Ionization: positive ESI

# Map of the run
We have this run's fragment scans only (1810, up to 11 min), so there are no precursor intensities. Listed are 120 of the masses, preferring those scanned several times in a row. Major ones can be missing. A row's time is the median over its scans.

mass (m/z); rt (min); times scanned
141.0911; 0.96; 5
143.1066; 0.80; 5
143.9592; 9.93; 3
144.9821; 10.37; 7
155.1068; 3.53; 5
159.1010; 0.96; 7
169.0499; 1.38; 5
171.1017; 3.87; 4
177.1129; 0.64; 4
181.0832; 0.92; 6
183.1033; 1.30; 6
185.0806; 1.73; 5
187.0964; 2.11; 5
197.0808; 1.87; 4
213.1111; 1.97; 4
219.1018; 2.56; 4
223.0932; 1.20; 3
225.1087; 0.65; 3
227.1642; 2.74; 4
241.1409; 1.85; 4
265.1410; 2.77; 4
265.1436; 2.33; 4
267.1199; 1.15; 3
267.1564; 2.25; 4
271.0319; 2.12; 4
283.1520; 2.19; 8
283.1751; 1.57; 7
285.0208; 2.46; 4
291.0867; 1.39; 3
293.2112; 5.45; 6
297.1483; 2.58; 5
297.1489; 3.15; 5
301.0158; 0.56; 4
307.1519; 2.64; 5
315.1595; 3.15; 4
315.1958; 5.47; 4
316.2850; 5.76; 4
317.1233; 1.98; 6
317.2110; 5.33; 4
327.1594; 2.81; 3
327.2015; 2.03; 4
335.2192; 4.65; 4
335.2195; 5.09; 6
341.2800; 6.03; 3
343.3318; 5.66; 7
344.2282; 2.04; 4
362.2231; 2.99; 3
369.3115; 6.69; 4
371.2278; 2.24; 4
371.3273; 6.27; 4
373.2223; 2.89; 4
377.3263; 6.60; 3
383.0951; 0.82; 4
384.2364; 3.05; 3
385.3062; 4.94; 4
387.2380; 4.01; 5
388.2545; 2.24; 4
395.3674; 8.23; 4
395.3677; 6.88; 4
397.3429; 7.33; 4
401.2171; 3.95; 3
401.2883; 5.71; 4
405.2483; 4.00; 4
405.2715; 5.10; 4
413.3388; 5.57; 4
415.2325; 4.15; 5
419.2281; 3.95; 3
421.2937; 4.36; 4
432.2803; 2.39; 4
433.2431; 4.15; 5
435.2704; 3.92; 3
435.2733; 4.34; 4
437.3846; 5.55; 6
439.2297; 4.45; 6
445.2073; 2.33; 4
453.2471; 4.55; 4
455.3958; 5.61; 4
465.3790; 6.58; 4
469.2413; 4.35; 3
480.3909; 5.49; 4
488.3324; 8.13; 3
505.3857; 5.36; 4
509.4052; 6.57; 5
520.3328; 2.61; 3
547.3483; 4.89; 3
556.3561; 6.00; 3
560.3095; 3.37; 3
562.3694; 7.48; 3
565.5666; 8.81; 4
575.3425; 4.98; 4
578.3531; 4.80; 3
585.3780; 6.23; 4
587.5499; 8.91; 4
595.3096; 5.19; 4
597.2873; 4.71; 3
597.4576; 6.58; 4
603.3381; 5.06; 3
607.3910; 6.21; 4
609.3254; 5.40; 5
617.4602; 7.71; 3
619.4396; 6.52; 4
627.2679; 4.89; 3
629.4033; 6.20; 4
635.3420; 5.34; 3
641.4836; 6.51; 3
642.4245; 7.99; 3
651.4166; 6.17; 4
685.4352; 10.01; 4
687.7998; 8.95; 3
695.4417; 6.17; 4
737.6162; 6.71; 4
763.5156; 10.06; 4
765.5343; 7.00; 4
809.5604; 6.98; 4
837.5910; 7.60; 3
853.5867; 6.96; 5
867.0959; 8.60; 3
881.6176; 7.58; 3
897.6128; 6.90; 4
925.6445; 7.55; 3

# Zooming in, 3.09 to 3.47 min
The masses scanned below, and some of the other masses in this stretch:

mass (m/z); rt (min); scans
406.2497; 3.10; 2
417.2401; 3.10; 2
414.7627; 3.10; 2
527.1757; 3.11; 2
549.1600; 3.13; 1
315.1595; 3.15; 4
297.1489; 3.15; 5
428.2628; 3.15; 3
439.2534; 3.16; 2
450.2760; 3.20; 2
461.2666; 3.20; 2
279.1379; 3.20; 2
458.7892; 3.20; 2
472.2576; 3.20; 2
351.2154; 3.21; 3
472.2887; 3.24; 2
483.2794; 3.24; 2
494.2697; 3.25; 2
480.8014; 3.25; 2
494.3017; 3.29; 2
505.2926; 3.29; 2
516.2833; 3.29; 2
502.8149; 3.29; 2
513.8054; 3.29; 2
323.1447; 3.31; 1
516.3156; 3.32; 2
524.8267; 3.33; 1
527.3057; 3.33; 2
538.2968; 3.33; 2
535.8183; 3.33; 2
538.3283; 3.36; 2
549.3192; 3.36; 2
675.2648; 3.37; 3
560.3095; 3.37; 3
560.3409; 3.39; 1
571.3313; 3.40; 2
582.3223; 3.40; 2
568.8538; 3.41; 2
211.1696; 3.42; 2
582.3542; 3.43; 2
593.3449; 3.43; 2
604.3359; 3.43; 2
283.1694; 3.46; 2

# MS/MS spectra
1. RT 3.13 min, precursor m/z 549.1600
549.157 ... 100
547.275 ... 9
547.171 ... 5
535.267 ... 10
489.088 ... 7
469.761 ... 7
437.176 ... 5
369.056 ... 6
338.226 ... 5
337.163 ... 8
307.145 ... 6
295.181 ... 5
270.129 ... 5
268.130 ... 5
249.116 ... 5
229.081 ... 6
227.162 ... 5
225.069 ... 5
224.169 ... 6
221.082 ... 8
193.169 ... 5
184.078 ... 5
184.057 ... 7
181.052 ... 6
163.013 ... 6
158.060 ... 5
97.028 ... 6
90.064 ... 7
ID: Best ion formula, uncertain: C24H30NaO13+. This ion alone may not settle the call.

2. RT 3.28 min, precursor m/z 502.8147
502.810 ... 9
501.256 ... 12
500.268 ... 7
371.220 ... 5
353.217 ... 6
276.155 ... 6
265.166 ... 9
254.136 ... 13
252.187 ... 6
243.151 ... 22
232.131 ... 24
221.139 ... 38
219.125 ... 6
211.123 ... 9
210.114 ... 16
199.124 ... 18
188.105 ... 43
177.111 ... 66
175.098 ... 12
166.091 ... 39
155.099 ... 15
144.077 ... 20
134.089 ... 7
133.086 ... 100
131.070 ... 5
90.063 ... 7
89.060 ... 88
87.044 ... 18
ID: Low-mass fragments fit 144.077 C5H10N3O2+, 133.086 C6H13O3+, 131.070 C6H11O3+, 89.060 C4H9O2+, 87.044 C4H7O2+. Often a marker: 133.086 (polyethylene glycol unit), 89.060 (polyethylene glycol unit); isomers are possible.

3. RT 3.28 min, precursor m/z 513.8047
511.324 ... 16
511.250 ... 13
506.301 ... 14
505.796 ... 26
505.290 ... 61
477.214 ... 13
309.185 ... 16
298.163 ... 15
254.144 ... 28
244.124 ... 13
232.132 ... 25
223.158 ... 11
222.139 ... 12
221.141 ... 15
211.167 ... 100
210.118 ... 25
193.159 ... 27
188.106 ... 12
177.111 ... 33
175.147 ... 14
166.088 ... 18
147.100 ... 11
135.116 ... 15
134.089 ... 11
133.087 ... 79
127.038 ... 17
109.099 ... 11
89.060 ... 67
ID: Low-mass fragments fit 135.116 C10H15+, 133.087 C6H13O3+, 89.060 C4H9O2+. Often a marker: 133.087 (polyethylene glycol unit), 89.060 (polyethylene glycol unit); isomers are possible.

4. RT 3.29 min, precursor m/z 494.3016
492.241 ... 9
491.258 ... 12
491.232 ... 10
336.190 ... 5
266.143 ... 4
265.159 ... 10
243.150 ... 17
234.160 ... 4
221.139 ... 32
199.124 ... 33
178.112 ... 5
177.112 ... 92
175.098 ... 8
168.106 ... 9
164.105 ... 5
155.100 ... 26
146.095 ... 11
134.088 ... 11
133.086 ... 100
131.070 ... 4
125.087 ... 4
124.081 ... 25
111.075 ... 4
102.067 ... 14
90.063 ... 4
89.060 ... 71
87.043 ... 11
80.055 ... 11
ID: Low-mass fragments fit 133.086 C6H13O3+, 89.060 C4H9O2+, 87.043 C4H7O2+. Often a marker: 133.086 (polyethylene glycol unit), 89.060 (polyethylene glycol unit); isomers are possible.

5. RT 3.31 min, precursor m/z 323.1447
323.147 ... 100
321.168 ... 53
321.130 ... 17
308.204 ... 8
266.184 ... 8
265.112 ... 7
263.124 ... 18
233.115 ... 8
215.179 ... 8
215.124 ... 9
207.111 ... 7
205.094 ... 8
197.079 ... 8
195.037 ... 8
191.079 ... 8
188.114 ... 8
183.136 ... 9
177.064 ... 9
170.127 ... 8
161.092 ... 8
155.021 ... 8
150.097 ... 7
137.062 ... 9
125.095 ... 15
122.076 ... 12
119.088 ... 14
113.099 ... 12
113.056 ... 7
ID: Precursor loses C2H4O2 to 263.124, C6H10O5 to 161.092. Low-mass fragments fit 161.092 C6H13N2O3+.

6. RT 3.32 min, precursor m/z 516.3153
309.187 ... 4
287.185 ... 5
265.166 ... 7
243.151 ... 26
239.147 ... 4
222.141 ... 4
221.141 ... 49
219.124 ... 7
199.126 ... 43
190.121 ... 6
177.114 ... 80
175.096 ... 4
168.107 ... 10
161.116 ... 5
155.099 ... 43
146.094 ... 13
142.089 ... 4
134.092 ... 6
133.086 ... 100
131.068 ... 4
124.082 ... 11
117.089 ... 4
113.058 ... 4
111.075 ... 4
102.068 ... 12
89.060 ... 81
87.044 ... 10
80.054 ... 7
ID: Best ion formula, uncertain: C26H46NO9+. This scan alone may not settle the call. Confidence 0.78.
Peaks: 87.044 = C4H7O2+; 89.060 = C4H9O2+; 133.086 = C6H13O3+; 175.096 = C8H15O4+; 221.141 = C13H19NO2+•; 287.185 = C15H27O5+

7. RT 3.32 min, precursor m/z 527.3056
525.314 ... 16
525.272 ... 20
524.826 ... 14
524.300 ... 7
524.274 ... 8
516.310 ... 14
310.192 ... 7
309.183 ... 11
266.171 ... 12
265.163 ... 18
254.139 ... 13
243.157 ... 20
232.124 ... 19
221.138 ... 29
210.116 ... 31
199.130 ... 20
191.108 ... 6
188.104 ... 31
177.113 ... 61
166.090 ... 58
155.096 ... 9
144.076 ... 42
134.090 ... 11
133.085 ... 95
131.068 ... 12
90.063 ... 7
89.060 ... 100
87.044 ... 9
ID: Best ion formula, uncertain: C24H47O12+. This scan alone may not settle the call. Confidence 0.82.
Peaks: 87.044 = C4H7O2+; 89.060 = C4H9O2+; 133.085 = C6H13O3+; 191.108 = C12H15O2+; 221.138 = C10H21O5+; 232.124 = C18H16+•; 265.163 = C12H25O6+

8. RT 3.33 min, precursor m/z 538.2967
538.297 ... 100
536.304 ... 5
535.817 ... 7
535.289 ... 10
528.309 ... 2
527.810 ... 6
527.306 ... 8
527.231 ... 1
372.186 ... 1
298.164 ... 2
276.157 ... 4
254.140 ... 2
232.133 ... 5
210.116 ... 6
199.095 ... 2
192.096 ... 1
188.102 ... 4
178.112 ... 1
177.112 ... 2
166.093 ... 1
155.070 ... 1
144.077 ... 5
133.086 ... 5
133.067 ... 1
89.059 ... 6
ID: Best ion formula, uncertain: C26H45NNaO9+. This ion alone may not settle the call.

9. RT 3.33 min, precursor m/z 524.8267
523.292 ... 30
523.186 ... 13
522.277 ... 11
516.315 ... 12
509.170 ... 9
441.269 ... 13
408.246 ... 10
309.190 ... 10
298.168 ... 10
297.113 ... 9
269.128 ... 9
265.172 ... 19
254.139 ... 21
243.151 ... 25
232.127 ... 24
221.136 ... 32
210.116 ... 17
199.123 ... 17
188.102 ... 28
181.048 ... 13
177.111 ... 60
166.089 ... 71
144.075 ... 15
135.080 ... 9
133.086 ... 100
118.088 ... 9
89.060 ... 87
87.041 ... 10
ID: Low-mass fragments fit 133.086 C6H13O3+, 89.060 C4H9O2+. Often a marker: 133.086 (polyethylene glycol unit), 89.060 (polyethylene glycol unit); isomers are possible.

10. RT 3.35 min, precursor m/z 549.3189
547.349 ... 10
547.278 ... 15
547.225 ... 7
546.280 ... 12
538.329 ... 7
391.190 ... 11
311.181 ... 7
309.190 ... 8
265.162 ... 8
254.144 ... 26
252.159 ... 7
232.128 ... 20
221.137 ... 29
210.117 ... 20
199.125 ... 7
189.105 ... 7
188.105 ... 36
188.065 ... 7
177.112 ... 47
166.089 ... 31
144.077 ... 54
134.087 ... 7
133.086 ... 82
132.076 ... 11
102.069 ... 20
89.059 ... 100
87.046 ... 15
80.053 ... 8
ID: Low-mass fragments fit 133.086 C6H13O3+, 89.059 C4H9O2+. Often a marker: 133.086 (polyethylene glycol unit), 89.059 (polyethylene glycol unit); isomers are possible.

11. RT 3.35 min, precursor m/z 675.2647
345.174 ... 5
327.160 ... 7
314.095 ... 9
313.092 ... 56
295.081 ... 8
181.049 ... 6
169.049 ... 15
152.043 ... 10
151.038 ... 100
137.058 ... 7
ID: Tentatively COc1cc(CC(CO)C(CO)Cc2ccc(OC3OC(COC(=O)c4ccc(O)c(OC)c4)C(O)C(O)C3O)c(OC)c2)ccc1O or a related isomer (C34H42O14, [M+H]+). Confidence 0.52.
Peaks: 151.038 = C8H7O3+; 169.049 = C8H9O4+; 181.049 = C9H9O4+; 295.081 = C14H15O7+; 313.092 = C14H17O8+; 327.160 = C20H23O4+
Structure candidates for C34H42O14 [M+H]+, most likely first: COc1cc(CC(CO)C(CO)Cc2ccc(OC3OC(COC(=O)c4ccc(O)c(OC)c4)C(O)C(O)C3O)c(OC)c2)ccc1O (0.41); something else (0.59)

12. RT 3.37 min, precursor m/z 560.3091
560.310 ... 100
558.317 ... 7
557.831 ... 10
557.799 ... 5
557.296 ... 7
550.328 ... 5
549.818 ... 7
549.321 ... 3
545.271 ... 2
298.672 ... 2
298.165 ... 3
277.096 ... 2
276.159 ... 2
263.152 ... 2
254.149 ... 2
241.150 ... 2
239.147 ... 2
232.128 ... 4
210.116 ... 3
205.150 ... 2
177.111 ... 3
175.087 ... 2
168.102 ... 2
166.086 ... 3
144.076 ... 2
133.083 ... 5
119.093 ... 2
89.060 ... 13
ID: Low-mass fragments fit 144.076 C5H10N3O2+, 89.060 C4H9O2+. Often a marker: 89.060 (polyethylene glycol unit); isomers are possible.

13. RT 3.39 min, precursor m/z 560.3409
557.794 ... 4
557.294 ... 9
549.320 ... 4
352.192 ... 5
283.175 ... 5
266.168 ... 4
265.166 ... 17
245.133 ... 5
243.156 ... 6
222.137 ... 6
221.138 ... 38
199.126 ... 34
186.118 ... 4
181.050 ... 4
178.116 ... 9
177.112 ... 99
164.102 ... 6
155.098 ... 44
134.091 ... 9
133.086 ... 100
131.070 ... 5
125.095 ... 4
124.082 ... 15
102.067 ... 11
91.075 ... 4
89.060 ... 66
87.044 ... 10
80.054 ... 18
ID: Best ion formula, uncertain: C28H50NO10+. This scan alone may not settle the call. Confidence 0.79.
Peaks: 87.044 = C4H7O2+; 89.060 = C4H9O2+; 91.075 = C4H11O2+; 131.070 = C6H11O3+; 133.086 = C6H13O3+; 181.050 = C9H9O4+; 221.138 = C10H21O5+; 245.133 = C19H17+; 265.166 = C15H23NO3+•; 283.175 = C12H27O7+

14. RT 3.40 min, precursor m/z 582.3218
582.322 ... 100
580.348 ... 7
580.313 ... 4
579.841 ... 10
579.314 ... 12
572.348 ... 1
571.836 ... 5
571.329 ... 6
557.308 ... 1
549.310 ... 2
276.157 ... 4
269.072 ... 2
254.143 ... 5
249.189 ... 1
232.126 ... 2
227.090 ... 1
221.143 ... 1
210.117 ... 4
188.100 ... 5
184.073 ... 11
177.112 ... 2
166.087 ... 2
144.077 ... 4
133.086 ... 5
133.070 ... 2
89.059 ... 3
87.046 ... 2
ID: Low-mass fragments fit 133.086 C6H13O3+, 89.059 C4H9O2+. Often a marker: 133.086 (polyethylene glycol unit), 89.059 (polyethylene glycol unit); isomers are possible.

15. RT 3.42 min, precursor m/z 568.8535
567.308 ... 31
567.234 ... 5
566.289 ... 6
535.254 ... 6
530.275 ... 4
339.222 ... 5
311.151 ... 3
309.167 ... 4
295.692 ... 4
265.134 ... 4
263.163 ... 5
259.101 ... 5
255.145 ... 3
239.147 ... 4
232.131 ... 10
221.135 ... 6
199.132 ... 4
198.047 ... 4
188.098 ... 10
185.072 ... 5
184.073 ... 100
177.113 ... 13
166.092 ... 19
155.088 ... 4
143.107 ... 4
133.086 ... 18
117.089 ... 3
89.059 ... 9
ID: Low-mass fragments fit 133.086 C6H13O3+, 89.059 C4H9O2+. Often a marker: 133.086 (polyethylene glycol unit); isomers are possible.

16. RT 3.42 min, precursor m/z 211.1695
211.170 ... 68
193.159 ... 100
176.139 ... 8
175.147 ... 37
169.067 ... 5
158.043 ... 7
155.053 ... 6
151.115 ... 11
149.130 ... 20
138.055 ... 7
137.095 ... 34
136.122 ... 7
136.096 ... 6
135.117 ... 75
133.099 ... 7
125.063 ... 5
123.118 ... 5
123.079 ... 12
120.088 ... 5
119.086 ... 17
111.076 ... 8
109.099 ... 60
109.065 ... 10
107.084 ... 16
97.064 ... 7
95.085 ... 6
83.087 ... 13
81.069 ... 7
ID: Likely formula C13H22O2 ([M+H]+, ion C13H23O2+). This scan alone may not settle the call. Confidence 0.77.
Peaks: 81.069 = C6H9+ (C7H14O2 lost); 95.085 = C7H11+ (C6H12O2 lost); 97.064 = C6H9O+ (C7H14O lost); 109.065 = C7H9O+ (C6H14O lost); 135.117 = C10H15+ (C3H8O2 lost); 175.147 = C13H19+ (2 H2O lost); 193.159 = C13H21O+ (H2O lost); 211.170 = precursor

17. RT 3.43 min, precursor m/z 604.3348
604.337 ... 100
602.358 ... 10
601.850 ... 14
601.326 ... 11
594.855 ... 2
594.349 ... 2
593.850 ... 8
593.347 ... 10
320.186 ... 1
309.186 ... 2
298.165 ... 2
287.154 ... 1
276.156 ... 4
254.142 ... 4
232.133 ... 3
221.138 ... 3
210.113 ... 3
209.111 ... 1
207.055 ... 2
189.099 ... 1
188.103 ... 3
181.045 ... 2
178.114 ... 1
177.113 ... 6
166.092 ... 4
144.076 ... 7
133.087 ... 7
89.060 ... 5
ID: Low-mass fragments fit 144.076 C5H10N3O2+, 89.060 C4H9O2+. Often a marker: 89.060 (polyethylene glycol unit); isomers are possible.

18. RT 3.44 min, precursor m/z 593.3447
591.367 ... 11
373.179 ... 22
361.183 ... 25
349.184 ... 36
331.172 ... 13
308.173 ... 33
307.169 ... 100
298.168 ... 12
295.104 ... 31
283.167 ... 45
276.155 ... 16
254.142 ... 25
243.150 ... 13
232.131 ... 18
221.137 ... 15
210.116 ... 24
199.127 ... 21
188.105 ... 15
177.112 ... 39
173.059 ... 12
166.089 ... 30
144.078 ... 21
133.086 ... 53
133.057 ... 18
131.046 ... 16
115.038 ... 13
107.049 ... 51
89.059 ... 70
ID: Low-mass fragments fit 133.086 C6H13O3+, 115.038 C5H7O3+, 89.059 C4H9O2+. Often a marker: 133.086 (polyethylene glycol unit), 89.059 (polyethylene glycol unit); isomers are possible.

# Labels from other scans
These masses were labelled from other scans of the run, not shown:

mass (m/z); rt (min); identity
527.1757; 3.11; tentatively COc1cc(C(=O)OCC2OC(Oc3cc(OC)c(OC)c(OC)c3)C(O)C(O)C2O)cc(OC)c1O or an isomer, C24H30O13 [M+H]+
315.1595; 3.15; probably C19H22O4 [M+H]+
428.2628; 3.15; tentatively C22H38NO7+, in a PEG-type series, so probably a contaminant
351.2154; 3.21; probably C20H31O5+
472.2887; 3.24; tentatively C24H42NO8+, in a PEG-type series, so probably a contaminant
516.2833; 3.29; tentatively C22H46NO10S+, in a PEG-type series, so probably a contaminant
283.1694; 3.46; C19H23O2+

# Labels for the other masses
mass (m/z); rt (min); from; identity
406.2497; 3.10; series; likely a PEG-type polymer or detergent, one of a series with steps of C2H4O
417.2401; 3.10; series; likely a PEG-type polymer or detergent, one of a series with steps of C2H4O
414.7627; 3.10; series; likely a PEG-type polymer or detergent, one of a series with steps of C2H4O
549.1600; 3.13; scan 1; tentatively C24H30NaO13+
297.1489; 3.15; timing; probably [M+H-H2O]+ of the molecule that gives 315.1595 (C19H22O4)
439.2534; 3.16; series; likely a PEG-type polymer or detergent, one of a series with steps of C2H4O
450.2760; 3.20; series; likely a PEG-type polymer or detergent, one of a series with steps of C2H4O
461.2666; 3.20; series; likely a PEG-type polymer or detergent, one of a series with steps of C2H4O
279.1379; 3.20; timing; probably [M+H-2H2O]+ of the molecule that gives 315.1595 (C19H22O4)
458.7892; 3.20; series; likely a PEG-type polymer or detergent, one of a series with steps of C2H4O
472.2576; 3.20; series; likely a PEG-type polymer or detergent, one of a series with steps of C2H4O
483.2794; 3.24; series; likely a PEG-type polymer or detergent, one of a series with steps of C2H4O
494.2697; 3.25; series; likely a PEG-type polymer or detergent, one of a series with steps of C2H4O
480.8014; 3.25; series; likely a PEG-type polymer or detergent, one of a series with steps of C2H4O
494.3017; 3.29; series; likely a PEG-type polymer or detergent, one of a series with steps of C2H4O
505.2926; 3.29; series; likely a PEG-type polymer or detergent, one of a series with steps of C2H4O
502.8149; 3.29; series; likely a PEG-type polymer or detergent, one of a series with steps of C2H4O
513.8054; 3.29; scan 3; unknown
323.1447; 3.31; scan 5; unknown
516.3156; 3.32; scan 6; tentatively C26H46NO9+, in a PEG-type series, so probably a contaminant
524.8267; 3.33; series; likely a PEG-type polymer or detergent, one of a series with steps of C2H4O
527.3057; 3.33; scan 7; tentatively C24H47O12+, in a PEG-type series, so probably a contaminant
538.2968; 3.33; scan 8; tentatively C26H45NNaO9+, in a PEG-type series, so probably a contaminant
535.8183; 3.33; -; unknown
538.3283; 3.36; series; likely a PEG-type polymer or detergent, one of a series with steps of C2H4O
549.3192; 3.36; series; likely a PEG-type polymer or detergent, one of a series with steps of C2H4O
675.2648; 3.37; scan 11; tentatively COc1cc(CC(CO)C(CO)Cc2ccc(OC3OC(COC(=O)c4ccc(O)c(OC)c4)C(O)C(O)C3O)c(OC)c2)ccc1O or an isomer, C34H42O14 [M+H]+
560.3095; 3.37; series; likely a PEG-type polymer or detergent, one of a series with steps of C2H4O
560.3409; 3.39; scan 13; tentatively C28H50NO10+, in a PEG-type series, so probably a contaminant
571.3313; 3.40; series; likely a PEG-type polymer or detergent, one of a series with steps of C2H4O
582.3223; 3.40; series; likely a PEG-type polymer or detergent, one of a series with steps of C2H4O
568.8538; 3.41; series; likely a PEG-type polymer or detergent, one of a series with steps of C2H4O
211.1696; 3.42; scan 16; probably C13H22O2 [M+H]+
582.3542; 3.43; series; likely a PEG-type polymer or detergent, one of a series with steps of C2H4O
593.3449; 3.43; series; likely a PEG-type polymer or detergent, one of a series with steps of C2H4O
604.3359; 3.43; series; likely a PEG-type polymer or detergent, one of a series with steps of C2H4O

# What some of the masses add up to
- At 3.15 min, 3 masses probably come from one molecule, C19H22O4: 315.1595 [M+H]+, 297.1489 [M+H-H2O]+ and 279.1379 [M+H-2H2O]+.